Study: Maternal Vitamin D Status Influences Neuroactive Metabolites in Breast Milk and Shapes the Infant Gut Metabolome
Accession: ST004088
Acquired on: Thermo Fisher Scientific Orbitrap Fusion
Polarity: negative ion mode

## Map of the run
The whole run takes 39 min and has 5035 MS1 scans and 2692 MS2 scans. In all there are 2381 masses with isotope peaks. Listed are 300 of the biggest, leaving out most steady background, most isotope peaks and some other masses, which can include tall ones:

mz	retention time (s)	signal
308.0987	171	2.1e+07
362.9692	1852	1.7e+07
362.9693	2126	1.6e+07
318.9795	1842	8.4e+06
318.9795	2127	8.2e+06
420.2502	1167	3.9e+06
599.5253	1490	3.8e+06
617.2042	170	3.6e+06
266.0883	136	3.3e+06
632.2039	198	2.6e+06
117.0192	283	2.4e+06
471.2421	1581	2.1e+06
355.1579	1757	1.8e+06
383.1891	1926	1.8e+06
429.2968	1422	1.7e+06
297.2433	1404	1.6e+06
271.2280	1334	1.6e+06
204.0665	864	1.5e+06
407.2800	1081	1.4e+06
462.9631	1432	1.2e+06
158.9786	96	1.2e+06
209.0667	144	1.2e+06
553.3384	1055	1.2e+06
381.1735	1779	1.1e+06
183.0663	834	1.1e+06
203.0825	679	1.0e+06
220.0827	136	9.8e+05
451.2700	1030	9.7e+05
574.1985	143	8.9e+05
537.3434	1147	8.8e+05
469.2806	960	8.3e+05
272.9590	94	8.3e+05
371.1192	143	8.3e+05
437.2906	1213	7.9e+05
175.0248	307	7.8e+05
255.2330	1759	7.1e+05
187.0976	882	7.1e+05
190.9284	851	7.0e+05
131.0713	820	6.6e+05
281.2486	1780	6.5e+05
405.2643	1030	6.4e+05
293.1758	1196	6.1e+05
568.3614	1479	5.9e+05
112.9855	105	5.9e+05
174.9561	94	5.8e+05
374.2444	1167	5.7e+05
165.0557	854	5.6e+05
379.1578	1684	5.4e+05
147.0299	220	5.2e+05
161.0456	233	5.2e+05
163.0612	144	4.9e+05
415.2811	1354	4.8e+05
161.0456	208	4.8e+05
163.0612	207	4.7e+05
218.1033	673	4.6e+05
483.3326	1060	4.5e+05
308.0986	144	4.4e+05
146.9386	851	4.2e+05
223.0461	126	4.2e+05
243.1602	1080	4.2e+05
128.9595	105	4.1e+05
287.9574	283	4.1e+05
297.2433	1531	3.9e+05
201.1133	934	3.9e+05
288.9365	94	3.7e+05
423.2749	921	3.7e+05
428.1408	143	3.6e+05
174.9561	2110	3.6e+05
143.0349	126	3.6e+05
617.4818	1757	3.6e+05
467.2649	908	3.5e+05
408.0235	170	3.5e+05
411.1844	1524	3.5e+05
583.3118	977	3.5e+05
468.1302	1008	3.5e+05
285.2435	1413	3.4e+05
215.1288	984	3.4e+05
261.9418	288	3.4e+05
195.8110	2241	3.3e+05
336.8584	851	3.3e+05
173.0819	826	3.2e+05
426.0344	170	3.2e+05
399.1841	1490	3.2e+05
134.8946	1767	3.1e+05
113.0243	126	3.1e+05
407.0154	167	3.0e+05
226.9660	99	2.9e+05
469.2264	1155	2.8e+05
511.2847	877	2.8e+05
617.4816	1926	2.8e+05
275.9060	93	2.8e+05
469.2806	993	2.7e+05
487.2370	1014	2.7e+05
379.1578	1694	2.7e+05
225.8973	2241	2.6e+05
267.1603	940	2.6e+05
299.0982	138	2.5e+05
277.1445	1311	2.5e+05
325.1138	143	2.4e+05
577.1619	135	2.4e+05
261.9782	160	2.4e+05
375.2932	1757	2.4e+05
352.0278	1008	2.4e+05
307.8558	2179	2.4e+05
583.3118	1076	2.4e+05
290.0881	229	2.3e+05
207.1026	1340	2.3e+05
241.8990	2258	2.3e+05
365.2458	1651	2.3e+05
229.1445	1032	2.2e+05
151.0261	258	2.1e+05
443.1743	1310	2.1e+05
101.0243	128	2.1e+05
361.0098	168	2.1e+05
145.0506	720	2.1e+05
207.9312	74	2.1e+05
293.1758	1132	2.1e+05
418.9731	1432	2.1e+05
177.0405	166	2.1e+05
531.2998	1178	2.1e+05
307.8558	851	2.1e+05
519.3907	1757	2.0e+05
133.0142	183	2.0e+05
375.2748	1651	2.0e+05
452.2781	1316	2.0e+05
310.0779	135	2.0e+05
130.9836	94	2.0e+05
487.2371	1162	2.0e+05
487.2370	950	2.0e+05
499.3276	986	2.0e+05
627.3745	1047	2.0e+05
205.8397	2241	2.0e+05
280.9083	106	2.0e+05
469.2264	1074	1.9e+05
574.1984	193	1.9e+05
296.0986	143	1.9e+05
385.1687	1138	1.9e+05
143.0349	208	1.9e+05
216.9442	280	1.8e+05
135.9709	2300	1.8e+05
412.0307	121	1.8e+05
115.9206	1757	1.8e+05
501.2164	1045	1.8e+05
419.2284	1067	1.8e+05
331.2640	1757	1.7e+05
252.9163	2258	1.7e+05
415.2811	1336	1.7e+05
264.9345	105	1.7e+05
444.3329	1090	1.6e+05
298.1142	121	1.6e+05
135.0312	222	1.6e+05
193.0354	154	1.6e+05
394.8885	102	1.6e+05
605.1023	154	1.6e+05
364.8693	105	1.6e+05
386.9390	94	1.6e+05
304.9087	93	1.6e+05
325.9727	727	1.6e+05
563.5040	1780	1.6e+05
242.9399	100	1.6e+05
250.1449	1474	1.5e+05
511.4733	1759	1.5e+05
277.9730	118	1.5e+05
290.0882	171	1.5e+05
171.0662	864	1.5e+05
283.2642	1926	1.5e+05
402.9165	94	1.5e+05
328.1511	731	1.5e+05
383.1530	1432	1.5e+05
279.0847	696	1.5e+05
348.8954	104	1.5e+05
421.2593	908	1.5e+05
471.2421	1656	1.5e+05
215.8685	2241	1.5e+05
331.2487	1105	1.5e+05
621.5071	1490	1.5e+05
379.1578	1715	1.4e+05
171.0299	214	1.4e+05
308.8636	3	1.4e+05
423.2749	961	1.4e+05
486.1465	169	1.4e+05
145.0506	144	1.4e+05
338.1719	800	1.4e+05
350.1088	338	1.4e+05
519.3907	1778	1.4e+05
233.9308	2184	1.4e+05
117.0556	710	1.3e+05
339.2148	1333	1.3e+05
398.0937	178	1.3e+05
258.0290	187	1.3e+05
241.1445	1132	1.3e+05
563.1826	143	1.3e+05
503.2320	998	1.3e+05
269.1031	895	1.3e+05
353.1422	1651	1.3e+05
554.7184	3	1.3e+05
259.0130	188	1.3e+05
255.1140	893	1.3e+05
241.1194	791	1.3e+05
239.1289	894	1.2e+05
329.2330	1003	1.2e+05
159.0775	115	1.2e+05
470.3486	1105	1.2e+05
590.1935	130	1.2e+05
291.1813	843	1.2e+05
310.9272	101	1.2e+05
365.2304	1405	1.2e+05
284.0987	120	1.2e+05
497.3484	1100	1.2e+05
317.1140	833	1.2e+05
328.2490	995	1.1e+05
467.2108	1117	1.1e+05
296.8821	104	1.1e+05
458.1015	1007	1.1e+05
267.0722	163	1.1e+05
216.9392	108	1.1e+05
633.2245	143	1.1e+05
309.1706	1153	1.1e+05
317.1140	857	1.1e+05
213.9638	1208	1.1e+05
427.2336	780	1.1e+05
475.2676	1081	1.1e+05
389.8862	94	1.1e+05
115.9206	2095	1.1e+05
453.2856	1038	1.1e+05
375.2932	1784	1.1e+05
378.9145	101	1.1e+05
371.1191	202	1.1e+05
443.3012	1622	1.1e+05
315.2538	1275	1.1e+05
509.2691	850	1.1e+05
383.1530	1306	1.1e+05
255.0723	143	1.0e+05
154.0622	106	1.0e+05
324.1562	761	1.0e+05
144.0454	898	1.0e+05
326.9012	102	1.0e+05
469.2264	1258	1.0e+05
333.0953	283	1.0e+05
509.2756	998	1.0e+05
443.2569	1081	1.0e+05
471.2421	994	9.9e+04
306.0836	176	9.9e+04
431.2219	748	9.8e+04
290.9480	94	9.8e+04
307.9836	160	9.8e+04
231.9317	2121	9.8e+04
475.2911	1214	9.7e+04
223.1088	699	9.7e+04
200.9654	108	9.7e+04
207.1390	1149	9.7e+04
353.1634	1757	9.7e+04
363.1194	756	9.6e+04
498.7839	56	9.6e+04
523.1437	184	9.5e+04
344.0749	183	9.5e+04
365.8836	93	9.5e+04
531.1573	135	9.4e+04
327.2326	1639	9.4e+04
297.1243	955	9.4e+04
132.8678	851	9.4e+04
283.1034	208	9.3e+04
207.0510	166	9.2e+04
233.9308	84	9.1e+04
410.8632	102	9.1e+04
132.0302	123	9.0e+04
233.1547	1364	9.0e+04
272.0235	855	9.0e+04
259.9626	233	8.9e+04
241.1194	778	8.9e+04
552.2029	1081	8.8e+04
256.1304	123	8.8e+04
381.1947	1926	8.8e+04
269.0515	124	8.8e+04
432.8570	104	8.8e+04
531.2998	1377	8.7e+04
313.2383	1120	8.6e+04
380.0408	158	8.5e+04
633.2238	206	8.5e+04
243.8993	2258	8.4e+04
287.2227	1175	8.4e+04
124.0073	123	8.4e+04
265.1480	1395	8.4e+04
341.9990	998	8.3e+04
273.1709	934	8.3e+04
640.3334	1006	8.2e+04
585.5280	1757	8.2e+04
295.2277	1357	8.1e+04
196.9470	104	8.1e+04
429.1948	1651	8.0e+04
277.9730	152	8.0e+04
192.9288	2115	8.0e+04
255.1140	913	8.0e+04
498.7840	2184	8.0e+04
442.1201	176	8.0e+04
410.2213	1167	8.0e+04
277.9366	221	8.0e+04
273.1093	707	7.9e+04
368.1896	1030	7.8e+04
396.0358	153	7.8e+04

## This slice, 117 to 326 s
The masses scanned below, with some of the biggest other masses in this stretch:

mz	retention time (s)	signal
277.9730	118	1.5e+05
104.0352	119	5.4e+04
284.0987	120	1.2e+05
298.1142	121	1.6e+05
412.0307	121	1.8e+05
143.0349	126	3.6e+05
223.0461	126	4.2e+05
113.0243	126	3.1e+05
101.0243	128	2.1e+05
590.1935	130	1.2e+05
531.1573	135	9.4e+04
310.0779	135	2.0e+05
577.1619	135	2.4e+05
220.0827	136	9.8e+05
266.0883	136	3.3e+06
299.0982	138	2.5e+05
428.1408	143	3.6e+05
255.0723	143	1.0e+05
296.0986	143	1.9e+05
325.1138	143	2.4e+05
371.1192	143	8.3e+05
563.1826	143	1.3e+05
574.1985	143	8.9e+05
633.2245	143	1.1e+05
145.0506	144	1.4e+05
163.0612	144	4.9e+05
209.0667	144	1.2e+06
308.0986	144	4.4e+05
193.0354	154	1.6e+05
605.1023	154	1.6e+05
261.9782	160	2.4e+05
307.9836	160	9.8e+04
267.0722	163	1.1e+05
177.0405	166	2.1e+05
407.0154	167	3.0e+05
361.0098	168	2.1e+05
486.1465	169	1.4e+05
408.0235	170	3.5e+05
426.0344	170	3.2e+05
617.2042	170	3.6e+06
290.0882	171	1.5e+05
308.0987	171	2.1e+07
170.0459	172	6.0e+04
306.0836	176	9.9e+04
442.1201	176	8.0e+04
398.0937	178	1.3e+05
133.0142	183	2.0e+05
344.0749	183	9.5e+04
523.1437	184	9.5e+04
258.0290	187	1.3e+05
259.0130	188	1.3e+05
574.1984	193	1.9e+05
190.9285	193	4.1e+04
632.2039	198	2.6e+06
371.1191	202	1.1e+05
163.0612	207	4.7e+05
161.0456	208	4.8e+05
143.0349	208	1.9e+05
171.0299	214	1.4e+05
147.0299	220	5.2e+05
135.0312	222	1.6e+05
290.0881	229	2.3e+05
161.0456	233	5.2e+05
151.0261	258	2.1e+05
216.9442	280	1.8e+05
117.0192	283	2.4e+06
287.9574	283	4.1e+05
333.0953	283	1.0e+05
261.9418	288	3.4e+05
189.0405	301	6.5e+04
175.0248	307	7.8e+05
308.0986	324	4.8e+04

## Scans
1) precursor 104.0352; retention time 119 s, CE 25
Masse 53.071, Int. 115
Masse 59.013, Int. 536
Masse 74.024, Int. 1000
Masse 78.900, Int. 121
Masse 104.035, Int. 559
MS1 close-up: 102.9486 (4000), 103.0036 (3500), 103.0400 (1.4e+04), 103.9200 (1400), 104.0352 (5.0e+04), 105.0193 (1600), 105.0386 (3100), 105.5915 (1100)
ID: Ion C3H6NO3-, likely [M-H]- of C3H7NO3; structure open.
Assigned peaks: 59.013: C2H3O2- (CH3NO lost); 74.024: C2H4NO2- (CH2O lost); 104.035: C3H6NO3- precursor
Possible structures for C3H7NO3 [M-H]- (probability): SERINE, NC(CO)C(=O)O 0.13; N,2-dihydroxy-N-methylacetamide, CN(O)C(=O)CO (in silico) 0.13; 2-[hydroxy(methyl)amino]acetic acid, CN(O)CC(=O)O 0.05; something else 0.69

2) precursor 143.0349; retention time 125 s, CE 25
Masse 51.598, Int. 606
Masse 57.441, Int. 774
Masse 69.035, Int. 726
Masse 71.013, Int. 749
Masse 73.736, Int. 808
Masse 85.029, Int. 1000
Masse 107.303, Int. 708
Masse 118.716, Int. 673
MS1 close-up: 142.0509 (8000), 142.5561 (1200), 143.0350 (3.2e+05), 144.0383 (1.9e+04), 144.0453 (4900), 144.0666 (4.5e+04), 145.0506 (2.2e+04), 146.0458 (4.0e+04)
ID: Ion formula C6H7O4-; adduct and structure open. Much of the strong signal is not assigned to this ion.

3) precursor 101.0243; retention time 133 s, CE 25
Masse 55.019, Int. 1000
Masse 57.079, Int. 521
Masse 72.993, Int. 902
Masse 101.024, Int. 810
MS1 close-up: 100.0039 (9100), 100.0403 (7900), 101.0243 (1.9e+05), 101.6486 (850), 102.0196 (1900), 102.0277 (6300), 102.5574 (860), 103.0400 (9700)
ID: Ion formula C4H5O3-; adduct and structure open.
Assigned peaks: 55.019: C3H3O- (CH2O2 lost); 72.993: C2HO3- (C2H4 lost); 101.024: C4H5O3- precursor

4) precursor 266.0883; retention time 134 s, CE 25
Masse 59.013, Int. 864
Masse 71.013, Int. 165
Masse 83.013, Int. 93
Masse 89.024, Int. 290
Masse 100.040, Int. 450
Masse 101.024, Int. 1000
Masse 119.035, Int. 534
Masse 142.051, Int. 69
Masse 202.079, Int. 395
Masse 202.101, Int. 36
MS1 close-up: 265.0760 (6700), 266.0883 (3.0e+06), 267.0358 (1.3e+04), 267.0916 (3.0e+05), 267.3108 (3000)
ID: Putatively N-acetylglucosamine (C8H15NO6, [M+HCOO]-): CC(O)=NC1C(O)OC(CO)C(O)C1O Ambiguous: N-Acetyl-D-Mannosamine (CC(=O)NC(C=O)C(O)C(O)C(O)CO) fits too.
Assigned peaks: 59.013: C2H3O2-; 71.013: C3H3O2- (C6H13NO6 lost); 83.013: C4H3O2- (C5H13NO6 lost); 89.024: C3H5O3- (C6H11NO5 lost); 100.040: C4H6NO2- (C5H10O6 lost); 101.024: C4H5O3- (C5H11NO5 lost); 119.035: C4H7O4- (C5H9NO4 lost); 142.051: C6H8NO3- (C3H8O5 lost)

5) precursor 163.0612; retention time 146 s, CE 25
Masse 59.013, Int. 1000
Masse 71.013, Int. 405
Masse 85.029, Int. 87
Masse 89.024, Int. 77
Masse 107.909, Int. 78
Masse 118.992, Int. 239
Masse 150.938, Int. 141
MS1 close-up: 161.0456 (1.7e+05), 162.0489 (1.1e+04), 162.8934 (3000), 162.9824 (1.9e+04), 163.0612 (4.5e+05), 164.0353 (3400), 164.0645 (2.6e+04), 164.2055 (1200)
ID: Ion formula C6H11O5-; adduct and structure open.
Assigned peaks: 59.013: C2H3O2- (C4H8O3 lost); 71.013: C3H3O2- (C3H8O3 lost); 85.029: C4H5O2- (C2H6O3 lost); 89.024: C3H5O3- (C3H6O2 lost)

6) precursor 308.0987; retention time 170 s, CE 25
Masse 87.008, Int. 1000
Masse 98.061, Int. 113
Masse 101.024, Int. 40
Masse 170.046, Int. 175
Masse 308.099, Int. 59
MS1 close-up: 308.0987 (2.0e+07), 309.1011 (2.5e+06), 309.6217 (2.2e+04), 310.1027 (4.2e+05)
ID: Neutral formula C11H19NO9 ([M-H]-); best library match N-acetylneuraminate, SMILES CC(=O)NC1C(O)CC(O)(C(=O)O)OC1C(O)C(O)CO. The spectrum does not separate it from Aceneuramic acid (CC(=O)NC(C(O)CC(=O)C(=O)O)C(O)C(O)C(O)CO).
Assigned peaks: 87.008: C3H3O3-; 98.061: C5H8NO-; 101.024: C4H5O3-; 170.046: C7H8NO4- (C4H10O5 lost); 308.099: C11H18NO9- precursor

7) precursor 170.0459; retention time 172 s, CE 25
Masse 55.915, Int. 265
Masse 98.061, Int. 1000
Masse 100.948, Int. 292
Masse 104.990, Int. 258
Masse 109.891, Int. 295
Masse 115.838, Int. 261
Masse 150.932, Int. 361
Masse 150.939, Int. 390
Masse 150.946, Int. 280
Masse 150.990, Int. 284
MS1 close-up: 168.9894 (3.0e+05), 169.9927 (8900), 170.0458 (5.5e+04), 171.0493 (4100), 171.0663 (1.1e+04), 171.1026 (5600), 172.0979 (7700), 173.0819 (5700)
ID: Appears at about the same time as scan 6, which has this ion among its fragments, so it may be a piece formed before the scan. Going by this scan only: Ion formula probably C7H8NO4-. May be an in-source fragment.

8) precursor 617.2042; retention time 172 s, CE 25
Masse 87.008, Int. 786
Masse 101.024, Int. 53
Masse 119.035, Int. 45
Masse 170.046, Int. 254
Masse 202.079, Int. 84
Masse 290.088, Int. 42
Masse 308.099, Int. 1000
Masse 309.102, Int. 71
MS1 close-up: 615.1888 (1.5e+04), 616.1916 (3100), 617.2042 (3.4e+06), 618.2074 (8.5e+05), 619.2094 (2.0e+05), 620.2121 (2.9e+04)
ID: Elutes with scan 6, and the two masses fit one molecule, C11H19NO9, as [M-H]- there and [2M-H]- here. That would make the ion C22H37N2O18-.
Assigned peaks: 87.008: C3H3O3-; 101.024: C4H5O3-; 119.035: C4H7O4-; 170.046: C7H8NO4-; 290.088: C11H16NO8-; 308.099: C11H18NO9-

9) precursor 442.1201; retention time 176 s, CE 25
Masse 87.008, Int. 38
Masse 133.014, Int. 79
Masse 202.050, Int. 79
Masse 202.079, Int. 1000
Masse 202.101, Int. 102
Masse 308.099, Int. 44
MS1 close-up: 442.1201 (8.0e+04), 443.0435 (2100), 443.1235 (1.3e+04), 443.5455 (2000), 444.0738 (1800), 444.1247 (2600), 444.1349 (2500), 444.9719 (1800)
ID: Ranked ion formulas (unconfirmed): C18H25N3O6PS-, score 0.14.

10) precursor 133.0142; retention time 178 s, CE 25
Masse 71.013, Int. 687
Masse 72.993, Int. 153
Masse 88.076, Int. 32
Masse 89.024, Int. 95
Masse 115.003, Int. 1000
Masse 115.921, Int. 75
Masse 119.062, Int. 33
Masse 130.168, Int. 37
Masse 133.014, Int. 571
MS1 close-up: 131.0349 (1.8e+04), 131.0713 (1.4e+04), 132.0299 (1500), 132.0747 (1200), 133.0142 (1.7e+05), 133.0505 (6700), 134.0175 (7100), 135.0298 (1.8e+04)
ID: Ion formula C4H5O5-; adduct and structure open.
Assigned peaks: 71.013: C3H3O2- (CH2O3 lost); 72.993: C2HO3- (C2H4O2 lost); 89.024: C3H5O3- (CO2 lost); 115.003: C4H3O4- (H2O lost); 133.014: C4H5O5- precursor

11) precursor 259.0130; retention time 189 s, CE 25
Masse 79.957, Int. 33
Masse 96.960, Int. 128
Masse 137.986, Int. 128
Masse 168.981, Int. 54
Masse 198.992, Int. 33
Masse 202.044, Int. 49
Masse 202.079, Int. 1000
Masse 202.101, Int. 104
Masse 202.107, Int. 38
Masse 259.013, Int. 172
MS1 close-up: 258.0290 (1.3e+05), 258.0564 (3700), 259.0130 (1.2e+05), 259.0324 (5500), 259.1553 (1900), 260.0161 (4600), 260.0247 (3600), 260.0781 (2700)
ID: Ion C6H11O9S-, likely [M-H]- of C6H12O9S; structure open. Much of the strong signal is not assigned to this ion.

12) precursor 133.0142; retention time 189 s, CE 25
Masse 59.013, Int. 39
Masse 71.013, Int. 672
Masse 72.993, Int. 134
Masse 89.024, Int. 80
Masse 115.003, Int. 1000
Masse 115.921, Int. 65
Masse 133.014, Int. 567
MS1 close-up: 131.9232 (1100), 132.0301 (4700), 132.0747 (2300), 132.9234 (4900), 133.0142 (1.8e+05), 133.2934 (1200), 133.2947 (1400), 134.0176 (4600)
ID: Ion formula C4H5O5-; adduct and structure open. Likely class: Hydroxy acids and derivatives.
Assigned peaks: 71.013: C3H3O2- (CH2O3 lost); 72.993: C2HO3- (C2H4O2 lost); 89.024: C3H5O3- (CO2 lost); 115.003: C4H3O4- (H2O lost); 133.014: C4H5O5- precursor

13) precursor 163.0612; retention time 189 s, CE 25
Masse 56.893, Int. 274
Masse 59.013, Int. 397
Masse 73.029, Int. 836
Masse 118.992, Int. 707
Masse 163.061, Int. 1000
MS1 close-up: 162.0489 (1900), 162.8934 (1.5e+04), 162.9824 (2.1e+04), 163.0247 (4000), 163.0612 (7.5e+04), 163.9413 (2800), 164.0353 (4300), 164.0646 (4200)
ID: Ion formula C6H11O5-; adduct and structure open.
Assigned peaks: 59.013: C2H3O2- (C4H8O3 lost); 73.029: C3H5O2- (C3H6O3 lost); 163.061: C6H11O5- precursor

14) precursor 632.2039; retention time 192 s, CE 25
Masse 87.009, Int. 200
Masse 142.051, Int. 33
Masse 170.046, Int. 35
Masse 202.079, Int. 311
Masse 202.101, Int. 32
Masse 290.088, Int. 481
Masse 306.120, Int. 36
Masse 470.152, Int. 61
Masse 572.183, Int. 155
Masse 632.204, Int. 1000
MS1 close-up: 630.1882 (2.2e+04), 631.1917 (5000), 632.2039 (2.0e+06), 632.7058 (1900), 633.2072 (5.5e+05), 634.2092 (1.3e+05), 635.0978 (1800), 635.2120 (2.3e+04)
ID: Ion formula C23H38NO19-; adduct and structure open.
Assigned peaks: 87.009: C3H3O3-; 142.051: C6H8NO3-; 170.046: C7H8NO4-; 290.088: C11H16NO8-; 306.120: C12H20NO8-; 470.152: C17H28NO14- (C6H10O5 lost); 572.183: C21H34NO17- (C2H4O2 lost); 632.204: C23H38NO19- precursor

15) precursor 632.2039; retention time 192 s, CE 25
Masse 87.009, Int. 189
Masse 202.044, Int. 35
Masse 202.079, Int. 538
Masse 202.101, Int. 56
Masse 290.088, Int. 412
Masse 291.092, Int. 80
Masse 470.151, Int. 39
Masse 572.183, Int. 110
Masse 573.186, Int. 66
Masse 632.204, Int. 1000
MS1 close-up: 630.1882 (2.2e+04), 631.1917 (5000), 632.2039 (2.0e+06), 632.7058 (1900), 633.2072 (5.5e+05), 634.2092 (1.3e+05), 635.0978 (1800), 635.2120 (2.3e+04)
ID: Ion formula C23H38NO19-; adduct and structure open.
Assigned peaks: 87.009: C3H3O3-; 290.088: C11H16NO8-; 470.151: C17H28NO14- (C6H10O5 lost); 572.183: C21H34NO17- (C2H4O2 lost); 632.204: C23H38NO19- precursor

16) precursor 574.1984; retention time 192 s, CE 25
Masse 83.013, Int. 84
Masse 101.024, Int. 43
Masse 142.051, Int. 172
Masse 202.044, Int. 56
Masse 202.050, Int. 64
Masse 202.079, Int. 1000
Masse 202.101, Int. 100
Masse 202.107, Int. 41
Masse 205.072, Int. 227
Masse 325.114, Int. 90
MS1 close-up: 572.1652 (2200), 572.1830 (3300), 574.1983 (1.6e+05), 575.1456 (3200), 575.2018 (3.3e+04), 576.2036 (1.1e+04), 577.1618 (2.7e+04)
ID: Ion C21H36NO17-, likely [M+HCOO]- of C20H35NO15; structure open.
Assigned peaks: 83.013: C4H3O2-; 101.024: C4H5O3-; 142.051: C6H8NO3-; 202.050: C11H8NO3-; 205.072: C8H13O6-; 325.114: C12H21O10-

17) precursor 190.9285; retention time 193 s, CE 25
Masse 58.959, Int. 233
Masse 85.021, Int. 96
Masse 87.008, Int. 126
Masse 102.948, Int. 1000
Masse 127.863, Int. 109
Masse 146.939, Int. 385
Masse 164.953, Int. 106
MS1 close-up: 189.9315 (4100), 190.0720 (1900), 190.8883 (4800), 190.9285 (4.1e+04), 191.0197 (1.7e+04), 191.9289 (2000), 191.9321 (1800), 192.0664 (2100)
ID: Likely inorganic or metal-containing ion.

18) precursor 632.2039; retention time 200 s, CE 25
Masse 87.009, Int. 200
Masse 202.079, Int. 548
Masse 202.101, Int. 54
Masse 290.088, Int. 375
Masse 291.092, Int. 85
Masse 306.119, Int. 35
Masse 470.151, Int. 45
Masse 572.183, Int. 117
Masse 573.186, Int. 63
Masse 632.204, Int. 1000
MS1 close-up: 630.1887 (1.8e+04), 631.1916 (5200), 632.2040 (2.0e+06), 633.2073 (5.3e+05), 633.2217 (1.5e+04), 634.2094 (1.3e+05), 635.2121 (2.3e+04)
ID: Ion formula C23H38NO19-; adduct and structure open.
Assigned peaks: 87.009: C3H3O3-; 290.088: C11H16NO8-; 306.119: C12H20NO8-; 470.151: C17H28NO14- (C6H10O5 lost); 572.183: C21H34NO17- (C2H4O2 lost); 632.204: C23H38NO19- precursor

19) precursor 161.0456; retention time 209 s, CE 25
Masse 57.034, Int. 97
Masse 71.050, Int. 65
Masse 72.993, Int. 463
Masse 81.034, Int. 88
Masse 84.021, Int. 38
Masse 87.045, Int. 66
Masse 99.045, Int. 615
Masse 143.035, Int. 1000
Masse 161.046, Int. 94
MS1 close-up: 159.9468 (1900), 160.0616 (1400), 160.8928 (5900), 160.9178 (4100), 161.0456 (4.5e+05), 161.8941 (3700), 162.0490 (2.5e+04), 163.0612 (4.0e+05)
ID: Ion formula C6H9O5-; adduct and structure open.
Assigned peaks: 57.034: C3H5O- (C3H4O4 lost); 71.050: C4H7O- (C2H2O4 lost); 72.993: C2HO3- (C4H8O2 lost); 81.034: C5H5O- (CH4O4 lost); 87.045: C4H7O2- (C2H2O3 lost); 99.045: C5H7O2- (CH2O3 lost); 143.035: C6H7O4- (H2O lost); 161.046: C6H9O5- precursor

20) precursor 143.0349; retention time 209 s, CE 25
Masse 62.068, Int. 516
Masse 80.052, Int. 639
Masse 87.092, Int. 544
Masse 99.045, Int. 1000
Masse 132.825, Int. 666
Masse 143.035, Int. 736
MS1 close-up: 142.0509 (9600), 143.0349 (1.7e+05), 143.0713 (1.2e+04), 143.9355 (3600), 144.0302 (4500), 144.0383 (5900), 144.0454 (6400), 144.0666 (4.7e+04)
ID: Appears at about the same time as scan 19, which has this ion among its fragments, so it may be a piece broken off in the ion source. Going by this scan only: Ion formula C6H7O4-; adduct and structure open. Much of the strong signal is not assigned to this ion.

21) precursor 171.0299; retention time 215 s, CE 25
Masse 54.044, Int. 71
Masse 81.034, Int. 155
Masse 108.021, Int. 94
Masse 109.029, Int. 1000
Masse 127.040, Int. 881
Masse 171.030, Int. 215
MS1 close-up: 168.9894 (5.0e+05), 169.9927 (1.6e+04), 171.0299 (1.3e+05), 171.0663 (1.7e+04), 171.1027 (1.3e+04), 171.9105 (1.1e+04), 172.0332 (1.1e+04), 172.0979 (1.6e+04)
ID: Ion C7H7O5-, likely [M-H]- of C7H8O5; structure open.
Assigned peaks: 81.034: C5H5O- (C2H2O4 lost); 109.029: C6H5O2- (CH2O3 lost); 127.040: C6H7O3- (CO2 lost); 171.030: C7H7O5- precursor
Possible structures for C7H8O5 [M-H]- (probability): 3-dehydroshikimate, O=C(O)C1=CC(=O)C(O)C(O)C1 0.37; Dehydroshikimic acid, O=C(O)C1=CC(O)C(O)C(=O)C1 0.10; 3,4,5-trihydroxycyclohexa-1,5-diene-1-carboxylic acid, O=C(O)C1=CC(O)C(O)C(O)=C1 0.09; 3,4,5-trihydroxycyclohexa-1,3-diene-1-carboxylic acid, O=C(O)C1=CC(O)=C(O)C(O)C1 0.09; something else 0.35

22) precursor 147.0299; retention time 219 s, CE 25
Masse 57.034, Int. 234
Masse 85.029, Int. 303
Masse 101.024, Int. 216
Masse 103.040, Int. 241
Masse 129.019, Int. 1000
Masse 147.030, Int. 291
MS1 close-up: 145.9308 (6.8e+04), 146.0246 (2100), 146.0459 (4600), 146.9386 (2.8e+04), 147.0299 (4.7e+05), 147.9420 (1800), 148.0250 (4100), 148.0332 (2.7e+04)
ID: Neutral formula C5H8O5 ([M-H]-); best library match 2-Hydroxyglutaric acid, SMILES O=C(O)CCC(O)C(=O)O. The spectrum does not separate it from 3-Hydroxyglutaric acid (O=C(O)CC(O)CC(=O)O).
Assigned peaks: 57.034: C3H5O- (C2H2O4 lost); 85.029: C4H5O2- (CH2O3 lost); 101.024: C4H5O3- (CH2O2 lost); 103.040: C4H7O3- (CO2 lost); 129.019: C5H5O4- (H2O lost); 147.030: C5H7O5- precursor

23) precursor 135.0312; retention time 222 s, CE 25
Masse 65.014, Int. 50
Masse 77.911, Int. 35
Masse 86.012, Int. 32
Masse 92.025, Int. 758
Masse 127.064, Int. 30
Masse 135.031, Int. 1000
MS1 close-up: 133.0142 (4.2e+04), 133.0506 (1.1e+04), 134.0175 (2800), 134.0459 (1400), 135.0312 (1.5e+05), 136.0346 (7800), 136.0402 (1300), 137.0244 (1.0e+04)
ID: Ion C5H3N4O-, likely [M-H]- of C5H4N4O; structure open.
Assigned peaks: 65.014: C3HN2- (C2H2N2O lost); 92.025: C4H2N3- (HNCO lost); 135.031: C5H3N4O- precursor
Possible structures for C5H4N4O [M-H]- (probability): Hypoxanthine, Oc1ncnc2nc[nH]c12 0.34; something else 0.66

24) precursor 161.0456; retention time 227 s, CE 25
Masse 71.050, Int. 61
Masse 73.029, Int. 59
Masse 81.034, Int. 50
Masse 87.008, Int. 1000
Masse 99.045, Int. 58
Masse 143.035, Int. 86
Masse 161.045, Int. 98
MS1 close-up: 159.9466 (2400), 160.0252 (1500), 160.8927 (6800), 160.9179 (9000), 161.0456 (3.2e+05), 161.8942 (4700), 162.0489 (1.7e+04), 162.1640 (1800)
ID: Ion formula C6H9O5-; adduct and structure open.
Assigned peaks: 71.050: C4H7O- (C2H2O4 lost); 73.029: C3H5O2- (C3H4O3 lost); 81.034: C5H5O- (CH4O4 lost); 87.008: C3H3O3- (C3H6O2 lost); 99.045: C5H7O2- (CH2O3 lost); 143.035: C6H7O4- (H2O lost); 161.045: C6H9O5- precursor

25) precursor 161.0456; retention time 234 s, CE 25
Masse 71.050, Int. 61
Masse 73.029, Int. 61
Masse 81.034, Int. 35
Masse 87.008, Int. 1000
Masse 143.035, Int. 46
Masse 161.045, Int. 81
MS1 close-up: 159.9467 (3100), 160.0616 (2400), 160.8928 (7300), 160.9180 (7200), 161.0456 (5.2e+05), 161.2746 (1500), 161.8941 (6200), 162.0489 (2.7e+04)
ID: Ion formula C6H9O5-; adduct and structure open.
Assigned peaks: 71.050: C4H7O- (C2H2O4 lost); 73.029: C3H5O2- (C3H4O3 lost); 87.008: C3H3O3- (C3H6O2 lost); 143.035: C6H7O4- (H2O lost); 161.045: C6H9O5- precursor

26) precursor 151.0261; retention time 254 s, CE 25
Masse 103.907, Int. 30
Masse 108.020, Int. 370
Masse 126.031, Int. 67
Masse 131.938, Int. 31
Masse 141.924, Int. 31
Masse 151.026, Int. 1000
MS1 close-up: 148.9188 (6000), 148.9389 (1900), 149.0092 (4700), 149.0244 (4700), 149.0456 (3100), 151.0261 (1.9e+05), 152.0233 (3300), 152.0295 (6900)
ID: Ion C5H3N4O2-, likely [M-H]- of C5H4N4O2; structure open.
Assigned peaks: 108.020: C4H2N3O- (HNCO lost); 151.026: C5H3N4O2- precursor
Possible structures for C5H4N4O2 [M-H]- (probability): Oxypurinol, O=c1nc2[nH][nH]cc-2c(=O)[nH]1 0.43; something else 0.57

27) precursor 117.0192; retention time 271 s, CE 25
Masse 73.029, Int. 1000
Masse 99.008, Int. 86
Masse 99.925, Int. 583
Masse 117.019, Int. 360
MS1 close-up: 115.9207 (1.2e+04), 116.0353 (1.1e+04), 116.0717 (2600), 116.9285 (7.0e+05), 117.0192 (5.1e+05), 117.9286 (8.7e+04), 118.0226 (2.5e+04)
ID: Ion C4H5O4-, likely [M-H]- of C4H6O4; structure open.
Assigned peaks: 73.029: C3H5O2- (CO2 lost); 99.008: C4H3O3- (H2O lost); 117.019: C4H5O4- precursor
Possible structures for C4H6O4 [M-H]- (probability): Succinic acid, O=C(O)CCC(=O)O 0.38; something else 0.62

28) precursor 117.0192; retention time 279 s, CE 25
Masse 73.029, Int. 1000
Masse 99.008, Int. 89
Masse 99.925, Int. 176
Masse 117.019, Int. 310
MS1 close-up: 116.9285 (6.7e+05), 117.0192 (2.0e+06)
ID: Ion C4H5O4-, likely [M-H]- of C4H6O4; structure open.
Assigned peaks: 73.029: C3H5O2- (CO2 lost); 99.008: C4H3O3- (H2O lost); 117.019: C4H5O4- precursor
Possible structures for C4H6O4 [M-H]- (probability): Succinic acid, O=C(O)CCC(=O)O 0.38; something else 0.62

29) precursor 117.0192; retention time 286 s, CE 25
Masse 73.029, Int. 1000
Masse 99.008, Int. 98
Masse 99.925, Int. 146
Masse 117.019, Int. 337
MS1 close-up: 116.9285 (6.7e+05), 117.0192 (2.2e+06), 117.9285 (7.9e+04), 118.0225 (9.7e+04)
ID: Ion C4H5O4-, likely [M-H]- of C4H6O4; structure open.
Assigned peaks: 73.029: C3H5O2- (CO2 lost); 99.008: C4H3O3- (H2O lost); 117.019: C4H5O4- precursor
Possible structures for C4H6O4 [M-H]- (probability): Succinic acid, O=C(O)CCC(=O)O 0.37; something else 0.63

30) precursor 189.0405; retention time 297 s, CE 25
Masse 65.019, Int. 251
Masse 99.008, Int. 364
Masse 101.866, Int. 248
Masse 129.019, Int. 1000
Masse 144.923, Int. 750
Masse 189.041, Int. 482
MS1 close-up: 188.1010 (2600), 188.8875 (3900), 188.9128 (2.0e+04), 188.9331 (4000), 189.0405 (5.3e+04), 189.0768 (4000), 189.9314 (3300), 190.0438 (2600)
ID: Ion formula C7H9O6-; adduct and structure open.
Assigned peaks: 99.008: C4H3O3- (C3H6O3 lost); 129.019: C5H5O4- (C2H4O2 lost); 189.041: C7H9O6- precursor

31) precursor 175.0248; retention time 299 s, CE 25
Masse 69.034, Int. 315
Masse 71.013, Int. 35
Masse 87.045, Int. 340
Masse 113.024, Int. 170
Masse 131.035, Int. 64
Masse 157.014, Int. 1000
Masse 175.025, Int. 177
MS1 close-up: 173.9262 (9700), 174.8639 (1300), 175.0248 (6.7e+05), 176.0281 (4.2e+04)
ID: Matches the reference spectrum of Tricarballylic acid. Formula C6H8O6, ion [M-H]-, structure O=C(O)CC(CC(=O)O)C(=O)O.
Assigned peaks: 69.034: C4H5O- (C2H2O5 lost); 71.013: C3H3O2- (C3H4O4 lost); 87.045: C4H7O2- (C2O4 lost); 113.024: C5H5O3- (CH2O3 lost); 131.035: C5H7O4- (CO2 lost); 157.014: C6H5O5- (H2O lost); 175.025: C6H7O6- precursor

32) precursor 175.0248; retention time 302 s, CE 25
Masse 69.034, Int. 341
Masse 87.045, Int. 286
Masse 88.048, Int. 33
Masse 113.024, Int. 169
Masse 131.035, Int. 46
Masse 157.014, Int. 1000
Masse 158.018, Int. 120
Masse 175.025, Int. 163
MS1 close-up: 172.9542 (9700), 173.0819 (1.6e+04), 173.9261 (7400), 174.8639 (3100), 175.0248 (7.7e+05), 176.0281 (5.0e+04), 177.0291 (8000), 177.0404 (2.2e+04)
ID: Neutral formula C6H8O6 ([M-H]-); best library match Tricarballylic acid, SMILES O=C(O)CC(CC(=O)O)C(=O)O.
Assigned peaks: 69.034: C4H5O- (C2H2O5 lost); 87.045: C4H7O2- (C2O4 lost); 113.024: C5H5O3- (CH2O3 lost); 131.035: C5H7O4- (CO2 lost); 157.014: C6H5O5- (H2O lost); 175.025: C6H7O6- precursor

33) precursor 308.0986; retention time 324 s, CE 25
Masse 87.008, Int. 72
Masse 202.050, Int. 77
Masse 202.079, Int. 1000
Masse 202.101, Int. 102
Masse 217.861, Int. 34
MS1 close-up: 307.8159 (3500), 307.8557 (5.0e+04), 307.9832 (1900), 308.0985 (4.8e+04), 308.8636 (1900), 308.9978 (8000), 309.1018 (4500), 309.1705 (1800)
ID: Ion formula probably C11H18NO9-. The call may need more than this one scan. Much of the strong signal is not assigned to this ion. The spectrum may be mixed.

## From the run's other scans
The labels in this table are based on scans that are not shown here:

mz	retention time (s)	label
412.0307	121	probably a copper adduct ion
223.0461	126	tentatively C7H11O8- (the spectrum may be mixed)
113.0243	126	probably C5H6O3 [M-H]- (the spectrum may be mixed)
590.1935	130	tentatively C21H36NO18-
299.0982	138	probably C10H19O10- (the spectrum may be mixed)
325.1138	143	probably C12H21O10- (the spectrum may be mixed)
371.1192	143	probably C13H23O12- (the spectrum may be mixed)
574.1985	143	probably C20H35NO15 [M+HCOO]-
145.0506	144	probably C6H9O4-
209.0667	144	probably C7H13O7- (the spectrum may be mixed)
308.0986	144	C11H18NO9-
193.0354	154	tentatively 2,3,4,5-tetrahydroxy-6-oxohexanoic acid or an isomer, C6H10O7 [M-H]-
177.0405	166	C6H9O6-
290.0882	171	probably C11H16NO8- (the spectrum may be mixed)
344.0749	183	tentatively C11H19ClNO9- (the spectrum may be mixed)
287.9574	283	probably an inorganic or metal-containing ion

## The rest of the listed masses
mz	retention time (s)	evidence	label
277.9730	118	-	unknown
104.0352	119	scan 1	probably C3H7NO3 [M-H]-
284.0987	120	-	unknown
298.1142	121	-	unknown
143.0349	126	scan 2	probably C6H7O4- (the spectrum may be mixed)
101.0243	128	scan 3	C4H5O3-
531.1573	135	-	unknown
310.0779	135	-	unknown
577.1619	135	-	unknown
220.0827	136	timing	probably [M-H]- of the molecule that gives 266.0883 (putatively N-acetylglucosamine or an isomer)
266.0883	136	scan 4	putatively N-acetylglucosamine or an isomer, C8H15NO6 [M+HCOO]-
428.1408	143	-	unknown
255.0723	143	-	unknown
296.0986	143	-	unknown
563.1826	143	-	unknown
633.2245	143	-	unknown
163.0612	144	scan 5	C6H11O5-
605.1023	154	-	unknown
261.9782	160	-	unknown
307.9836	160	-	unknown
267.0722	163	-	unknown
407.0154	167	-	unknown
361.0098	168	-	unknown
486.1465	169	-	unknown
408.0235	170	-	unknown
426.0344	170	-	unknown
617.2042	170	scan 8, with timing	probably [2M-H]- of the molecule that gives 308.0987 (putatively N-acetylneuraminate or an isomer)
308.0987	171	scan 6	putatively N-acetylneuraminate or an isomer, C11H19NO9 [M-H]-
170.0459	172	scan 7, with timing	C7H8NO4-, probably an in-source fragment of the molecule that gives 308.0987 (putatively N-acetylneuraminate or an isomer)
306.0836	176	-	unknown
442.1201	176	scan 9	unknown
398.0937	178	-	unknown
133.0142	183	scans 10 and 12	C4H5O5-
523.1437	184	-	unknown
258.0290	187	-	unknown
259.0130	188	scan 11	probably C6H12O9S [M-H]- (the spectrum may be mixed)
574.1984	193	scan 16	probably C20H35NO15 [M+HCOO]-
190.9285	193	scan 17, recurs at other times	probably an inorganic or metal-containing ion (perhaps background, or a peak's tail)
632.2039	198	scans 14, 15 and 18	C23H38NO19-
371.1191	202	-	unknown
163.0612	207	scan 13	C6H11O5-
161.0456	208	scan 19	C6H9O5-
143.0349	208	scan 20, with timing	C6H7O4-, probably an in-source fragment of the molecule that gives 161.0456 (C6H9O5-)
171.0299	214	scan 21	probably C7H8O5 [M-H]-
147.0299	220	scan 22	putatively 2-Hydroxyglutaric acid or an isomer, C5H8O5 [M-H]-
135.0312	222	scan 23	probably C5H4N4O [M-H]-
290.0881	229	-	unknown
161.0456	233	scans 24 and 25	C6H9O5-
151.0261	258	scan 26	probably C5H4N4O2 [M-H]-
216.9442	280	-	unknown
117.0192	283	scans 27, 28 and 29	probably C4H6O4 [M-H]-
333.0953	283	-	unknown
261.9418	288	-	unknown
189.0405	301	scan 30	C7H9O6-
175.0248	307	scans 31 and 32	putatively Tricarballylic acid, C6H8O6 [M-H]-
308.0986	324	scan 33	tentatively C11H18NO9- (the spectrum may be mixed)

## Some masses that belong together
- At 136 s, 2 masses probably come from one molecule, putatively N-acetylglucosamine or an isomer (C8H15NO6): 266.0883 [M+HCOO]- and 220.0827 [M-H]-.
- At 171 s, 3 masses probably come from one molecule, putatively N-acetylneuraminate or an isomer (C11H19NO9): 308.0987 [M-H]-, 617.2042 [2M-H]- and 170.0459 fragment.